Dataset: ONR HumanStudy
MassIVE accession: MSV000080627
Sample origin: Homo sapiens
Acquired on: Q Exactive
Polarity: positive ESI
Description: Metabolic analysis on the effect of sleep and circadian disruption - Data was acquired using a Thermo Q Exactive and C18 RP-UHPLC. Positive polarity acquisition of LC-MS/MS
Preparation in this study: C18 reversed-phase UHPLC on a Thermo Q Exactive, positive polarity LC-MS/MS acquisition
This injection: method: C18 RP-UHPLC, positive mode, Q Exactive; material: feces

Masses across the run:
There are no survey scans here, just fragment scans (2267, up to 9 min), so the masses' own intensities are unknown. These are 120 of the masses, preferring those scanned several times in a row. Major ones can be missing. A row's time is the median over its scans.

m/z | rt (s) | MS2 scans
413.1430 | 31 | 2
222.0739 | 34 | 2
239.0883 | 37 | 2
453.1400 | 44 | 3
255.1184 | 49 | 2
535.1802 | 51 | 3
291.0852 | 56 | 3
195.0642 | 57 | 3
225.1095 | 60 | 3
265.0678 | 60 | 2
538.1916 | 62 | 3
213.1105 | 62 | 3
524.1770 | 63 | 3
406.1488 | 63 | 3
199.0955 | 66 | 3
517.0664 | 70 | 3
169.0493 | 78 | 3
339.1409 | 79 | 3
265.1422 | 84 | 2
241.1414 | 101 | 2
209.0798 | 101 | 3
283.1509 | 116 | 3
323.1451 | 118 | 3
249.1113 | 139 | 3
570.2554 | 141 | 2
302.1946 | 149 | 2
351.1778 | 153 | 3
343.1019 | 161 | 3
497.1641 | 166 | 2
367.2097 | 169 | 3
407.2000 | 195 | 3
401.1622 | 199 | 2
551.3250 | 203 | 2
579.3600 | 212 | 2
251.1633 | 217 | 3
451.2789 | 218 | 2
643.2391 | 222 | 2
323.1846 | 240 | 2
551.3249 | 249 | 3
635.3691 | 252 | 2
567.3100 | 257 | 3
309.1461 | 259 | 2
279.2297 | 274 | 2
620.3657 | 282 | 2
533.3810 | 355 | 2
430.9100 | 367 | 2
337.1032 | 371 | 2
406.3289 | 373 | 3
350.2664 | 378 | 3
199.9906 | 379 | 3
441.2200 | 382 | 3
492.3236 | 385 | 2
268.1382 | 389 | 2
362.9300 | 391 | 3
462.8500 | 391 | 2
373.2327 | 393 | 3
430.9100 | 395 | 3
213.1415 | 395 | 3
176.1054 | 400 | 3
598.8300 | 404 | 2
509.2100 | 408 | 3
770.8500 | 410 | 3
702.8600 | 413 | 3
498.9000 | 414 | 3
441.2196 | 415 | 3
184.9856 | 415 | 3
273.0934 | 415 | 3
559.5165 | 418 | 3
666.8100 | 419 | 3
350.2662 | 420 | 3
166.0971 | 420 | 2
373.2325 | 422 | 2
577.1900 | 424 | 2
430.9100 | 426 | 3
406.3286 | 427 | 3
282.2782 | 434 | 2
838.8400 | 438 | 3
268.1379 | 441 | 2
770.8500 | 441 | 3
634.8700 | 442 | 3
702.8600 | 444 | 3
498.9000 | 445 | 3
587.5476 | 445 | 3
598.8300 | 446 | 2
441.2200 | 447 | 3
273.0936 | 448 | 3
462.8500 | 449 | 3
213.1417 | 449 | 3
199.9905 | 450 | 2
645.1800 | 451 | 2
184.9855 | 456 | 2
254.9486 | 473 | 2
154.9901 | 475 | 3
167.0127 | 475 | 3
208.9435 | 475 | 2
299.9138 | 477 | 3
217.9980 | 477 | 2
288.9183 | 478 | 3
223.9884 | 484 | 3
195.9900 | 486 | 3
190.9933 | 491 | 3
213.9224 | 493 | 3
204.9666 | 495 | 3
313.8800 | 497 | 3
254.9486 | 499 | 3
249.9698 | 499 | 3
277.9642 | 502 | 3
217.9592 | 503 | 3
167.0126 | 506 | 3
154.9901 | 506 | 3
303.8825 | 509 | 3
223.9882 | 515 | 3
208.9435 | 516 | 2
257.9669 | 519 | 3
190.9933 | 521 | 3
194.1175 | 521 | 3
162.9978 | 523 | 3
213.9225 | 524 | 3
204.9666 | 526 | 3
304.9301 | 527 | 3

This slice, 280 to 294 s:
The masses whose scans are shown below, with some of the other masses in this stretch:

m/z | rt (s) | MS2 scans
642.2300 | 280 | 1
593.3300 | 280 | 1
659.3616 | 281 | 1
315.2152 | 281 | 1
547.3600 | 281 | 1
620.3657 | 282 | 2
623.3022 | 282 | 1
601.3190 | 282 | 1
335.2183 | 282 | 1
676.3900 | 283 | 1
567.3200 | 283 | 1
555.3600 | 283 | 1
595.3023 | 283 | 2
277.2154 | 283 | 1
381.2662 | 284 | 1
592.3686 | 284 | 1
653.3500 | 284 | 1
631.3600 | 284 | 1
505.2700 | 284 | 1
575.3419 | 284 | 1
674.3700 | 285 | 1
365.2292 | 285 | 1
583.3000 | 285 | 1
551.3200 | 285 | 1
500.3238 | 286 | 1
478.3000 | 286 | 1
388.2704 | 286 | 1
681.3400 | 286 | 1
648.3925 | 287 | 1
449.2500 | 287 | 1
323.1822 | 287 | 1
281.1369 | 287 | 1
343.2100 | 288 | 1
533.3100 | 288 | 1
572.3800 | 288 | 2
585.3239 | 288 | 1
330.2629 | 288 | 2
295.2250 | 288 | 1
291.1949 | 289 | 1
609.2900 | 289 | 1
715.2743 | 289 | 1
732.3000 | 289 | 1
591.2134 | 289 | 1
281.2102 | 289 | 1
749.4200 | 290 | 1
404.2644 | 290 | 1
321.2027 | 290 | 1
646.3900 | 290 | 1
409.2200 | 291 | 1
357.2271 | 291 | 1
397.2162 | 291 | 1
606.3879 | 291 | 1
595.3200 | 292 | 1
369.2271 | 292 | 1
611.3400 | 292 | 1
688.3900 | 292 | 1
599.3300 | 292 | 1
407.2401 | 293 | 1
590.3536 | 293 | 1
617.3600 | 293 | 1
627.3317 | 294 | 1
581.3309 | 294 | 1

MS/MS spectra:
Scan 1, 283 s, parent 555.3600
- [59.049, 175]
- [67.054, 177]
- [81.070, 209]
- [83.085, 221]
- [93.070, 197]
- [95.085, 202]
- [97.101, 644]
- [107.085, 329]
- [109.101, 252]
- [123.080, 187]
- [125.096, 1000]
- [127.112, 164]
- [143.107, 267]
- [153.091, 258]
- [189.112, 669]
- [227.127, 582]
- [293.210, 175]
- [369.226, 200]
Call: Small ions: 109.101 C8H13+, 107.085 C8H11+, 97.101 C7H13+, 95.085 C7H11+, 93.070 C7H9+, 83.085 C6H11+, 81.070 C6H9+, 67.054 C5H7+, 59.049 C3H7O+. No confident formula. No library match.

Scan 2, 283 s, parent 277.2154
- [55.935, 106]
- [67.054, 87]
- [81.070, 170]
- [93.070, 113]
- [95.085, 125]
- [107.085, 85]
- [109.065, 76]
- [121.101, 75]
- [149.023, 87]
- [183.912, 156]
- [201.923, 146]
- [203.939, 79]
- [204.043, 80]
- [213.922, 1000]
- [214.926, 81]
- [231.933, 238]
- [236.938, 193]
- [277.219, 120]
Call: Composition C18H29O2+; not identified further. Much of the strong signal is not assigned to this ion.

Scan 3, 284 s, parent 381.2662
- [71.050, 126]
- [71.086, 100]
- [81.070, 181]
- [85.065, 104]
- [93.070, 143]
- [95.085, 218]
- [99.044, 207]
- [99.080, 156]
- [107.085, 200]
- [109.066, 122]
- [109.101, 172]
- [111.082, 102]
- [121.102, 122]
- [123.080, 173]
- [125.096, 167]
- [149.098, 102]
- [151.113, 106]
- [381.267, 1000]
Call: Small ions: 121.102 C9H13+, 111.082 C7H11O+, 109.101 C8H13+, 109.066 C7H9O+, 107.085 C8H11+, 95.085 C7H11+, 93.070 C7H9+, 85.065 C5H9O+, 81.070 C6H9+, 71.086 C5H11+, 71.050 C4H7O+. Ranked ion formulas (unconfirmed): C19H41O5S+, score 0.22. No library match.

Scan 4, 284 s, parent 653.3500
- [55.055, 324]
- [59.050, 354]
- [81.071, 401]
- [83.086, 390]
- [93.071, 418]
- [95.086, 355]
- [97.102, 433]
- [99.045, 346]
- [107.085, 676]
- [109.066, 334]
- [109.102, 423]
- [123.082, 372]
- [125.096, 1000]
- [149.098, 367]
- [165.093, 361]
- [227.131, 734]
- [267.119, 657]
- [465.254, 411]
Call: Likely formula C32H54O12 ([M+Na]+, ion C32H54NaO12+). Another ion of the same compound would help confirm this. Confidence 0.77.
Fragment ions: m/z 267.119 C12H20NaO5+; m/z 109.102 C8H13+; m/z 109.066 C7H9O+; m/z 107.085 C8H11+; m/z 99.045 C5H7O2+; m/z 97.102 C7H13+; m/z 95.086 C7H11+; m/z 93.071 C7H9+; m/z 83.086 C6H11+; m/z 81.071 C6H9+; m/z 59.050 C3H7O+; m/z 55.055 C4H7+

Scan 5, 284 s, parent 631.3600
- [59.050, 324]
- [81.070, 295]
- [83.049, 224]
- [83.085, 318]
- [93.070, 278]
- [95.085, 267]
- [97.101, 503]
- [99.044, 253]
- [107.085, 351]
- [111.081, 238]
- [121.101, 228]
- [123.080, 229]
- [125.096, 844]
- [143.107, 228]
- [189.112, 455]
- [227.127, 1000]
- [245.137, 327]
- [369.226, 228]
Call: Small ions: 121.101 C9H13+, 111.081 C7H11O+, 107.085 C8H11+, 97.101 C7H13+, 95.085 C7H11+, 93.070 C7H9+, 83.085 C6H11+, 81.070 C6H9+, 59.050 C3H7O+. Ranked ion formulas (unconfirmed): C39H51O7+, score 0.16. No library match.

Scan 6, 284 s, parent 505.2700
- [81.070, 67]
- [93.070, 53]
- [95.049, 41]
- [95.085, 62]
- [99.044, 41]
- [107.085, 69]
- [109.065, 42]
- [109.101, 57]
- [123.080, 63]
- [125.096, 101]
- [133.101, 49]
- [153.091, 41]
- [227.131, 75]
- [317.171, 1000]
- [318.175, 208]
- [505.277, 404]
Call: Small ions: 109.101 C8H13+, 107.085 C8H11+, 95.085 C7H11+, 93.070 C7H9+, 81.070 C6H9+. No confident formula. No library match.

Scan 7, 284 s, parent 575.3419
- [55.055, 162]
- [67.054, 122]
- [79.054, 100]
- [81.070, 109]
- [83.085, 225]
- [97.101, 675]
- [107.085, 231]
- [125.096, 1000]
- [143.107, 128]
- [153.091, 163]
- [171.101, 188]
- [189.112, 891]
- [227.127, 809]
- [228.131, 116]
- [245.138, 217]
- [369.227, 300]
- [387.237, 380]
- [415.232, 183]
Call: Tentative composition C29H51O11+.
Fragment ions: m/z 415.232 C21H35O8+; m/z 387.237 C20H35O7+; m/z 369.227 C20H33O6+; m/z 245.138 C12H21O5+; m/z 227.127 C12H19O4+; m/z 189.112 C9H17O4+; m/z 171.101 C9H15O3+; m/z 153.091 C9H13O2+; m/z 143.107 C8H15O2+; m/z 107.085 C8H11+; m/z 97.101 C7H13+; m/z 83.085 C6H11+; m/z 81.070 C6H9+; m/z 79.054 C6H7+; m/z 67.054 C5H7+; m/z 55.055 C4H7+

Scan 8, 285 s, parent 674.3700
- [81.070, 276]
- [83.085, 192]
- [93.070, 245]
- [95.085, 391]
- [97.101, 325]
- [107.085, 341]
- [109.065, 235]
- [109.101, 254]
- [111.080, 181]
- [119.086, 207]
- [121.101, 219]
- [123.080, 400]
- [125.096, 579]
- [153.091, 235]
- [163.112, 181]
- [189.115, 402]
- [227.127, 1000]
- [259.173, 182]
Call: Small ions: 121.101 C9H13+, 119.086 C9H11+, 109.101 C8H13+, 107.085 C8H11+, 97.101 C7H13+, 95.085 C7H11+, 93.070 C7H9+, 83.085 C6H11+, 81.070 C6H9+. No confident formula. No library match.

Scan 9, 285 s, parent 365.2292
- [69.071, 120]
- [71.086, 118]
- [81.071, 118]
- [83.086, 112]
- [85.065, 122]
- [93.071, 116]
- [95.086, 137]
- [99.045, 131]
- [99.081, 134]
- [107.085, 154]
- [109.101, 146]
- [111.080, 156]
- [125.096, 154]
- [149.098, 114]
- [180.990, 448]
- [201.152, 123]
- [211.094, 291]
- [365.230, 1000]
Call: Tentative composition C21H33O5+. A better scan would help confirm this. Confidence 0.69.
Fragment ions: m/z 365.230 C21H33O5+ (precursor); m/z 111.080 C7H11O+; m/z 109.101 C8H13+; m/z 107.085 C8H11+; m/z 99.081 C6H11O+; m/z 99.045 C5H7O2+; m/z 95.086 C7H11+; m/z 93.071 C7H9+; m/z 85.065 C5H9O+; m/z 83.086 C6H11+; m/z 81.071 C6H9+; m/z 71.086 C5H11+; m/z 69.071 C5H9+

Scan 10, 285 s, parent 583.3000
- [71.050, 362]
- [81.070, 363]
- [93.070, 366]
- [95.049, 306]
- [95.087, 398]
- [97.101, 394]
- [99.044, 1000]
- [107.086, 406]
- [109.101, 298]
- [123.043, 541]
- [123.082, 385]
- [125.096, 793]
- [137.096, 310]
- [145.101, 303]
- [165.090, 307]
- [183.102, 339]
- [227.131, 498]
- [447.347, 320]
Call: Small ions: 145.101 C11H13+, 109.101 C8H13+, 107.086 C8H11+, 97.101 C7H13+, 95.087 C7H11+, 93.070 C7H9+, 81.070 C6H9+, 71.050 C4H7O+. No confident formula. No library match.

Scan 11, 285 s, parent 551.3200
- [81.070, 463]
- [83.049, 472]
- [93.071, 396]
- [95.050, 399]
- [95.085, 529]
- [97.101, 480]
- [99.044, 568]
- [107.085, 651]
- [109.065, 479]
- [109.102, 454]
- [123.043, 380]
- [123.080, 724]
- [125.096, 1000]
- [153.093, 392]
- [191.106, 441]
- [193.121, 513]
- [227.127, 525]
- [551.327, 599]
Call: Small ions: 109.102 C8H13+, 107.085 C8H11+, 97.101 C7H13+, 95.085 C7H11+, 95.050 C6H7O+, 93.071 C7H9+, 81.070 C6H9+. No confident formula. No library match.

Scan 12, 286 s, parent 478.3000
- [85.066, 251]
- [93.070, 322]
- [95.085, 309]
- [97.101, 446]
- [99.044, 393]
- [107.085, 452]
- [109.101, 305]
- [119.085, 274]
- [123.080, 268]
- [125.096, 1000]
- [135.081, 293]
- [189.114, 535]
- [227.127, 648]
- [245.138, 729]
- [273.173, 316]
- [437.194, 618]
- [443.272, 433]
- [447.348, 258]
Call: Tentative composition C23H44NO9+. Confidence 0.81.
Fragment ions: m/z 245.138 C12H21O5+; m/z 227.127 C12H19O4+; m/z 119.085 C9H11+; m/z 109.101 C8H13+; m/z 107.085 C8H11+; m/z 99.044 C5H7O2+; m/z 97.101 C7H13+; m/z 95.085 C7H11+; m/z 93.070 C7H9+; m/z 85.066 C5H9O+

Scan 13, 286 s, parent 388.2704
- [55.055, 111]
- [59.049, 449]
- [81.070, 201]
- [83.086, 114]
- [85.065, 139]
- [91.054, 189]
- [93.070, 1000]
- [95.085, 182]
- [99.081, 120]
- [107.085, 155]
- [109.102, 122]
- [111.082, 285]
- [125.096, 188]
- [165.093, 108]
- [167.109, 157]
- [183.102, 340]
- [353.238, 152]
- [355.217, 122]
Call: Likely formula C20H34O6 ([M+NH4]+, ion C20H38NO6+). Confidence 0.82.
Fragment ions: m/z 183.102 C10H15O3+; m/z 111.082 C7H11O+; m/z 109.102 C8H13+; m/z 107.085 C8H11+; m/z 99.081 C6H11O+; m/z 95.085 C7H11+; m/z 93.070 C7H9+; m/z 91.054 C7H7+; m/z 85.065 C5H9O+; m/z 83.086 C6H11+; m/z 81.070 C6H9+; m/z 59.049 C3H7O+; m/z 55.055 C4H7+

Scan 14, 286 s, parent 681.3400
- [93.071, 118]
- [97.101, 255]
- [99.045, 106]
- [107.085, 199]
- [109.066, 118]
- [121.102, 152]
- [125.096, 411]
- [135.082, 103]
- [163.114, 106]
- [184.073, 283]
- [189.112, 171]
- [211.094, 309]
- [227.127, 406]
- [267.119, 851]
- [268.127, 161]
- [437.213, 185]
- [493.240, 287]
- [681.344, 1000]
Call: Small ions: 109.066 C7H9O+, 107.085 C8H11+, 99.045 C5H7O2+, 97.101 C7H13+, 93.071 C7H9+. No confident formula. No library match.

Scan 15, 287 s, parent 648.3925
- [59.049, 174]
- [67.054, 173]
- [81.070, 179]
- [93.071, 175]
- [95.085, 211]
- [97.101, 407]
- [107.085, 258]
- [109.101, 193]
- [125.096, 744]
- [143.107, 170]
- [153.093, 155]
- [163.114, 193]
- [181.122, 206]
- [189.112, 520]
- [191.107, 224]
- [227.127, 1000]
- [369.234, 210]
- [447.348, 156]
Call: Appears at about the same time as scan 4, and the two masses fit one molecule, C32H54O12, as [M+Na]+ there and [M+NH4]+ here. The ion is then C32H58NO12+.
Fragment ions: m/z 447.348 C28H47O4+; m/z 227.127 C12H19O4+; m/z 191.107 C12H15O2+; m/z 189.112 C9H17O4+; m/z 181.122 C11H17O2+; m/z 143.107 C8H15O2+; m/z 109.101 C8H13+; m/z 107.085 C8H11+; m/z 97.101 C7H13+; m/z 95.085 C7H11+; m/z 93.071 C7H9+; m/z 81.070 C6H9+; m/z 67.054 C5H7+; m/z 59.049 C3H7O+

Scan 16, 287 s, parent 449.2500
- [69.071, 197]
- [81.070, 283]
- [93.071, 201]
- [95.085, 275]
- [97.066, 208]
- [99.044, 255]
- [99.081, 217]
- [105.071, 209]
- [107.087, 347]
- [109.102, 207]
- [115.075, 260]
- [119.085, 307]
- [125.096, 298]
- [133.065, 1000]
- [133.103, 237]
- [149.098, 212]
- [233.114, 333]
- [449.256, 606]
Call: Small ions: 119.085 C9H11+, 109.102 C8H13+, 107.087 C8H11+, 105.071 C8H9+, 99.081 C6H11O+, 97.066 C6H9O+, 95.085 C7H11+, 93.071 C7H9+, 81.070 C6H9+, 69.071 C5H9+. No confident formula. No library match.

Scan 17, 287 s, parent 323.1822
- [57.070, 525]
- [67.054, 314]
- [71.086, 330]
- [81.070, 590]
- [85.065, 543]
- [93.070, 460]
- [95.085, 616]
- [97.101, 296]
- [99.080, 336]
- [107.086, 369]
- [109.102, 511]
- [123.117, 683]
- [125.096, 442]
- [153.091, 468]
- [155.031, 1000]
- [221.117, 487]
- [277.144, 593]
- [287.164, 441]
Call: Tentative composition C18H27O5+. Another ion of the same compound would help confirm this. Confidence 0.63.
Fragment ions: m/z 287.164 C18H23O3+ (loss of 2 H2O); m/z 277.144 C16H21O4+ (loss of C2H6O); m/z 221.117 C13H17O3+; m/z 153.091 C9H13O2+; m/z 123.117 C9H15+; m/z 109.102 C8H13+; m/z 107.086 C8H11+; m/z 99.080 C6H11O+; m/z 97.101 C7H13+; m/z 95.085 C7H11+; m/z 93.070 C7H9+; m/z 85.065 C5H9O+; m/z 81.070 C6H9+; m/z 71.086 C5H11+; m/z 67.054 C5H7+; m/z 57.070 C4H9+

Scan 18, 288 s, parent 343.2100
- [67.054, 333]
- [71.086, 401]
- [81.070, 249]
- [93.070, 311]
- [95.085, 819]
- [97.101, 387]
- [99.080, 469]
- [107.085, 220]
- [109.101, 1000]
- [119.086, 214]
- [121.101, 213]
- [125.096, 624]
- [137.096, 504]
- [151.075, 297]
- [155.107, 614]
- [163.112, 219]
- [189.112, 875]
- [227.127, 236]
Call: Likely formula C18H30O6 ([M+H]+, ion C18H31O6+). Confidence 0.86.
Fragment ions: m/z 227.127 C12H19O4+; m/z 189.112 C9H17O4+; m/z 163.112 C11H15O+; m/z 155.107 C9H15O2+; m/z 151.075 C9H11O2+; m/z 137.096 C9H13O+; m/z 121.101 C9H13+; m/z 119.086 C9H11+; m/z 109.101 C8H13+; m/z 107.085 C8H11+; m/z 99.080 C6H11O+; m/z 97.101 C7H13+; m/z 95.085 C7H11+; m/z 93.070 C7H9+; m/z 81.070 C6H9+; m/z 71.086 C5H11+; m/z 67.054 C5H7+

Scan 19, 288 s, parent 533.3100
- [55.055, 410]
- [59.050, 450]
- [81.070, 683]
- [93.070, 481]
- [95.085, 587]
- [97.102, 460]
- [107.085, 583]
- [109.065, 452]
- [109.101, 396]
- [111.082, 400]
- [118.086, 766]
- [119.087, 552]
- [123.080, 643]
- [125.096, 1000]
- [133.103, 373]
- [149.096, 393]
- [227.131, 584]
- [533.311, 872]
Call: Small ions: 118.086 C5H12NO2+, 111.082 C7H11O+, 109.101 C8H13+, 107.085 C8H11+, 97.102 C7H13+, 95.085 C7H11+, 93.070 C7H9+, 81.070 C6H9+, 59.050 C3H7O+, 55.055 C4H7+. No confident formula. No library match.

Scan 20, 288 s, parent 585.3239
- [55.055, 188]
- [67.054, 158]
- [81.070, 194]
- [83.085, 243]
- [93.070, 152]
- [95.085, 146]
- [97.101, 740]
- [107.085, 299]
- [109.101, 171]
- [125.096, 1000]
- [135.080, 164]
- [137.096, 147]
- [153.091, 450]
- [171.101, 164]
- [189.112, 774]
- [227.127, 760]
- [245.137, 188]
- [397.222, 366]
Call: Tentative composition C30H49O11+.
Fragment ions: m/z 397.222 C21H33O7+; m/z 245.137 C12H21O5+; m/z 227.127 C12H19O4+; m/z 189.112 C9H17O4+; m/z 171.101 C9H15O3+; m/z 153.091 C9H13O2+; m/z 137.096 C9H13O+; m/z 109.101 C8H13+; m/z 107.085 C8H11+; m/z 97.101 C7H13+; m/z 95.085 C7H11+; m/z 93.070 C7H9+; m/z 83.085 C6H11+; m/z 81.070 C6H9+; m/z 67.054 C5H7+; m/z 55.055 C4H7+

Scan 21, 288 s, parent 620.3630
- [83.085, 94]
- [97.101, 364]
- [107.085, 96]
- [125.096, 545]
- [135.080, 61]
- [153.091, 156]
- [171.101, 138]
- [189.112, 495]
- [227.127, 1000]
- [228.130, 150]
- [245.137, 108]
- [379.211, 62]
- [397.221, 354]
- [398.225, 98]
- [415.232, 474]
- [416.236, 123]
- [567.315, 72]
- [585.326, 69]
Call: Tentative composition C30H54NO12+.
Fragment ions: m/z 585.326 C30H49O11+ (loss of H2O + NH3); m/z 567.315 C30H47O10+ (loss of 2 H2O + NH3); m/z 415.232 C21H35O8+; m/z 397.221 C21H33O7+; m/z 245.137 C12H21O5+; m/z 227.127 C12H19O4+; m/z 189.112 C9H17O4+; m/z 171.101 C9H15O3+; m/z 153.091 C9H13O2+; m/z 107.085 C8H11+; m/z 97.101 C7H13+; m/z 83.085 C6H11+

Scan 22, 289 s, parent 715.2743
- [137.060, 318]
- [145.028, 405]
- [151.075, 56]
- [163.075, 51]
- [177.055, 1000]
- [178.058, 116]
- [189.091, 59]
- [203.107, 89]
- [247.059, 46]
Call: Tentative composition C40H43O12+. Confidence 0.88. Likely class: Dibenzylbutane lignans.
Fragment ions: m/z 247.059 C13H11O5+; m/z 203.107 C13H15O2+; m/z 189.091 C12H13O2+; m/z 177.055 C10H9O3+; m/z 163.075 C10H11O2+; m/z 151.075 C9H11O2+; m/z 145.028 C9H5O2+; m/z 137.060 C8H9O2+

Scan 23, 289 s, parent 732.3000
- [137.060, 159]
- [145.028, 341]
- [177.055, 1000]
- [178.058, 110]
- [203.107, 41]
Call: [M+NH4]+ of C40H42O12; best candidate, uncertain: COc1cc(C=CC(=O)OCC(Cc2ccc(O)c(OC)c2)C(COC(=O)C=Cc2ccc(O)c(OC)c2)Cc2ccc(O)c(OC)c2)ccc1O. Confidence 0.64. Likely class: Dibenzylbutane lignans.
Fragment ions: m/z 203.107 C13H15O2+; m/z 177.055 C10H9O3+; m/z 145.028 C9H5O2+; m/z 137.060 C8H9O2+
Possible structures for C40H42O12 [M+NH4]+ (probability): COc1cc(C=CC(=O)OCC(Cc2ccc(O)c(OC)c2)C(COC(=O)C=Cc2ccc(O)c(OC)c2)Cc2ccc(O)c(OC)c2)ccc1O 64%; COc1ccc(C=CC(=O)OCC(Cc2ccc(O)c(OC)c2)C(COC(=O)C=Cc2ccc(O)c(OC)c2)Cc2ccc(O)c(OC)c2)cc1O 7%; other 29%

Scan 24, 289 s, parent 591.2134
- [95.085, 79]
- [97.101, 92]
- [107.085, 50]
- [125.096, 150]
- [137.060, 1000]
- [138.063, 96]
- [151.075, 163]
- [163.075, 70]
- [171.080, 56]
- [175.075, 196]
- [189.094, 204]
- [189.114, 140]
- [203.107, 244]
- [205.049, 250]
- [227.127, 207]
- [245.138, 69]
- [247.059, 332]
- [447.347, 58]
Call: Small ions: 107.085 C8H11+, 97.101 C7H13+, 95.085 C7H11+. No confident formula. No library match.

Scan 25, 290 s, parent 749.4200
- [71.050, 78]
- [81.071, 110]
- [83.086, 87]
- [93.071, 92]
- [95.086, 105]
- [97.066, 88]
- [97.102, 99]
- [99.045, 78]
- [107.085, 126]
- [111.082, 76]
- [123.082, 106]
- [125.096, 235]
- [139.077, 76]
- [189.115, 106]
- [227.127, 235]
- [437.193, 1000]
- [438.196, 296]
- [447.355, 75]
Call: Small ions: 111.082 C7H11O+, 107.085 C8H11+, 99.045 C5H7O2+, 97.102 C7H13+, 97.066 C6H9O+, 95.086 C7H11+, 93.071 C7H9+, 83.086 C6H11+, 81.071 C6H9+. No confident formula. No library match.

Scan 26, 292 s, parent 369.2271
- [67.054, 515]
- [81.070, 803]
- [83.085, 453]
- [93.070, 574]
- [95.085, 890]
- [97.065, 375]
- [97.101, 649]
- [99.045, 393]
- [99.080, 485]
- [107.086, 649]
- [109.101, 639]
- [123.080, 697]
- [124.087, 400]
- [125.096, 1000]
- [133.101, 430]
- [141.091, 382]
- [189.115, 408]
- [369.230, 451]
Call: Ranked ion formulas (unconfirmed): C20H33O6+, score 0.57; C21H29N4O2+, score 0.10. Assuming C20H33O6+: assigned product ions: 141.091 C8H13O2+, 133.101 C10H13+, 109.101 C8H13+, 107.086 C8H11+, 99.080 C6H11O+, 99.045 C5H7O2+, 97.101 C7H13+, 97.065 C6H9O+, 95.085 C7H11+, 93.070 C7H9+, 83.085 C6H11+, 81.070 C6H9+, 67.054 C5H7+. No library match.

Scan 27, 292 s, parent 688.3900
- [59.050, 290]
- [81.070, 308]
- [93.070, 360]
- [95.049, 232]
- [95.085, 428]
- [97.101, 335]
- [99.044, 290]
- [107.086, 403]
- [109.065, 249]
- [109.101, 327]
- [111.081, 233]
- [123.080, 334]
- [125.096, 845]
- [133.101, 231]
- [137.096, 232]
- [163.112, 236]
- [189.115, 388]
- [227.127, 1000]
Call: Small ions: 133.101 C10H13+, 109.101 C8H13+, 107.086 C8H11+, 97.101 C7H13+, 95.085 C7H11+, 93.070 C7H9+, 81.070 C6H9+, 59.050 C3H7O+. Ranked ion formulas (unconfirmed): C34H58NO13+, score 0.16. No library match.

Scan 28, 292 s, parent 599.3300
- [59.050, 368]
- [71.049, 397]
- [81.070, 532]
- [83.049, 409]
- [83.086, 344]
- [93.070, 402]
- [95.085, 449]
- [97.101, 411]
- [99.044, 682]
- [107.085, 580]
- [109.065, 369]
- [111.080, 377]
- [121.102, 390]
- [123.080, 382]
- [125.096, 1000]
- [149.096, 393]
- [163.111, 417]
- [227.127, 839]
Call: Small ions: 107.085 C8H11+, 97.101 C7H13+, 95.085 C7H11+, 93.070 C7H9+, 83.086 C6H11+, 81.070 C6H9+, 59.050 C3H7O+. Ranked ion formulas (unconfirmed): C27H51O14+, score 0.19. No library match.

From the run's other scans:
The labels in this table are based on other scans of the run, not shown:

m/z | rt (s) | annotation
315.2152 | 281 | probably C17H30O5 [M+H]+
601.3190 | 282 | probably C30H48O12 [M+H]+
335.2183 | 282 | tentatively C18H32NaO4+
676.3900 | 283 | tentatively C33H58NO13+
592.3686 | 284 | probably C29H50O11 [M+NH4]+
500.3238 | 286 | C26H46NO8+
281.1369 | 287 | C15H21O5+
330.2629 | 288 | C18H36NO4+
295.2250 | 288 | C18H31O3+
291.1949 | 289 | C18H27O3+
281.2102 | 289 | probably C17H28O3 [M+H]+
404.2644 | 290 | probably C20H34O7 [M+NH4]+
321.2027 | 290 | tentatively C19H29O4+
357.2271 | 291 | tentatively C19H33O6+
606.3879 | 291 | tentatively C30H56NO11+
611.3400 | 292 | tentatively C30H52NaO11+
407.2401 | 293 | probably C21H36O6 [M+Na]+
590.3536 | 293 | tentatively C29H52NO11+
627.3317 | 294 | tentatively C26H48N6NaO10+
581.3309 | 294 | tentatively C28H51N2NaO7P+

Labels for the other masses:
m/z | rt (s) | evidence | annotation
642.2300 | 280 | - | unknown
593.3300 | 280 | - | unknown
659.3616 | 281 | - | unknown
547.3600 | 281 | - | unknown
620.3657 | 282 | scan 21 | tentatively C30H54NO12+
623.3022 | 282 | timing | probably [M+Na]+ of the molecule that gives 601.3190 (C30H48O12)
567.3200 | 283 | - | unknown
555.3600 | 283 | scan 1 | unknown
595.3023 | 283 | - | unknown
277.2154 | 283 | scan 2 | probably C18H29O2+ (the spectrum may be mixed)
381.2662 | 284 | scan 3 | unknown
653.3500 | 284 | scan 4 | probably C32H54O12 [M+Na]+
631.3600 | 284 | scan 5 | unknown
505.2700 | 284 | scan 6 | unknown
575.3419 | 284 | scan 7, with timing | probably [M+H]+ of the molecule that gives 592.3686 (C29H50O11)
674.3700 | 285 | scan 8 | unknown
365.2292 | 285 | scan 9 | tentatively C21H33O5+
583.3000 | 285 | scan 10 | unknown
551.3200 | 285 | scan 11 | unknown
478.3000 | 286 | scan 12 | tentatively C23H44NO9+
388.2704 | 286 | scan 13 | probably C20H34O6 [M+NH4]+
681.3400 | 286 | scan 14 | unknown
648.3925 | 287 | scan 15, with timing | probably [M+NH4]+ of the molecule that gives 653.3500 (C32H54O12)
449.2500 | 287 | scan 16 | unknown
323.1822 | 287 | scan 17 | tentatively C18H27O5+
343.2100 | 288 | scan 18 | probably C18H30O6 [M+H]+
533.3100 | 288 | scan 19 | unknown
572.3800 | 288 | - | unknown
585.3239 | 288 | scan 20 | tentatively C30H49O11+
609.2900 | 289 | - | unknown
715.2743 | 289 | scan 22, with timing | probably [M+H]+ of the molecule that gives 732.3000 (C40H42O12)
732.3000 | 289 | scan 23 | tentatively COc1cc(C=CC(=O)OCC(Cc2ccc(O)c(OC)c2)C(COC(=O)C=Cc2ccc(O)c(OC)c2)Cc2ccc(O)c(OC)c2)ccc1O, C40H42O12 [M+NH4]+
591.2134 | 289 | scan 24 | unknown
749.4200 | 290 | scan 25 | unknown
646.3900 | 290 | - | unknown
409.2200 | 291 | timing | probably [M+Na]+ of the molecule that gives 404.2644 (C20H34O7)
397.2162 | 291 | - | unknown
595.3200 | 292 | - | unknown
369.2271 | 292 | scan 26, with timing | probably [M+H-H2O]+ of the molecule that gives 404.2644 (C20H34O7)
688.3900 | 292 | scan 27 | unknown
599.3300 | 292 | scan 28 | unknown
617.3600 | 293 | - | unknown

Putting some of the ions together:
- At 282 s, 2 masses probably come from one molecule, C30H48O12: 601.3190 [M+H]+ and 623.3022 [M+Na]+.
- At 284 s, 2 masses probably come from one molecule, C29H50O11: 592.3686 [M+NH4]+ and 575.3419 [M+H]+.
- At 284 s, 2 masses probably come from one molecule, C32H54O12: 653.3500 [M+Na]+ and 648.3925 [M+NH4]+.
- At 289 s, 2 masses probably come from one molecule, tentatively COc1cc(C=CC(=O)OCC(Cc2ccc(O)c(OC)c2)C(COC(=O)C=Cc2ccc(O)c(OC)c2)Cc2ccc(O)c(OC)c2)ccc1O (C40H42O12): 732.3000 [M+NH4]+ and 715.2743 [M+H]+.
- At 290 s, 3 masses probably come from one molecule, C20H34O7: 404.2644 [M+NH4]+, 409.2200 [M+Na]+ and 369.2271 [M+H-H2O]+.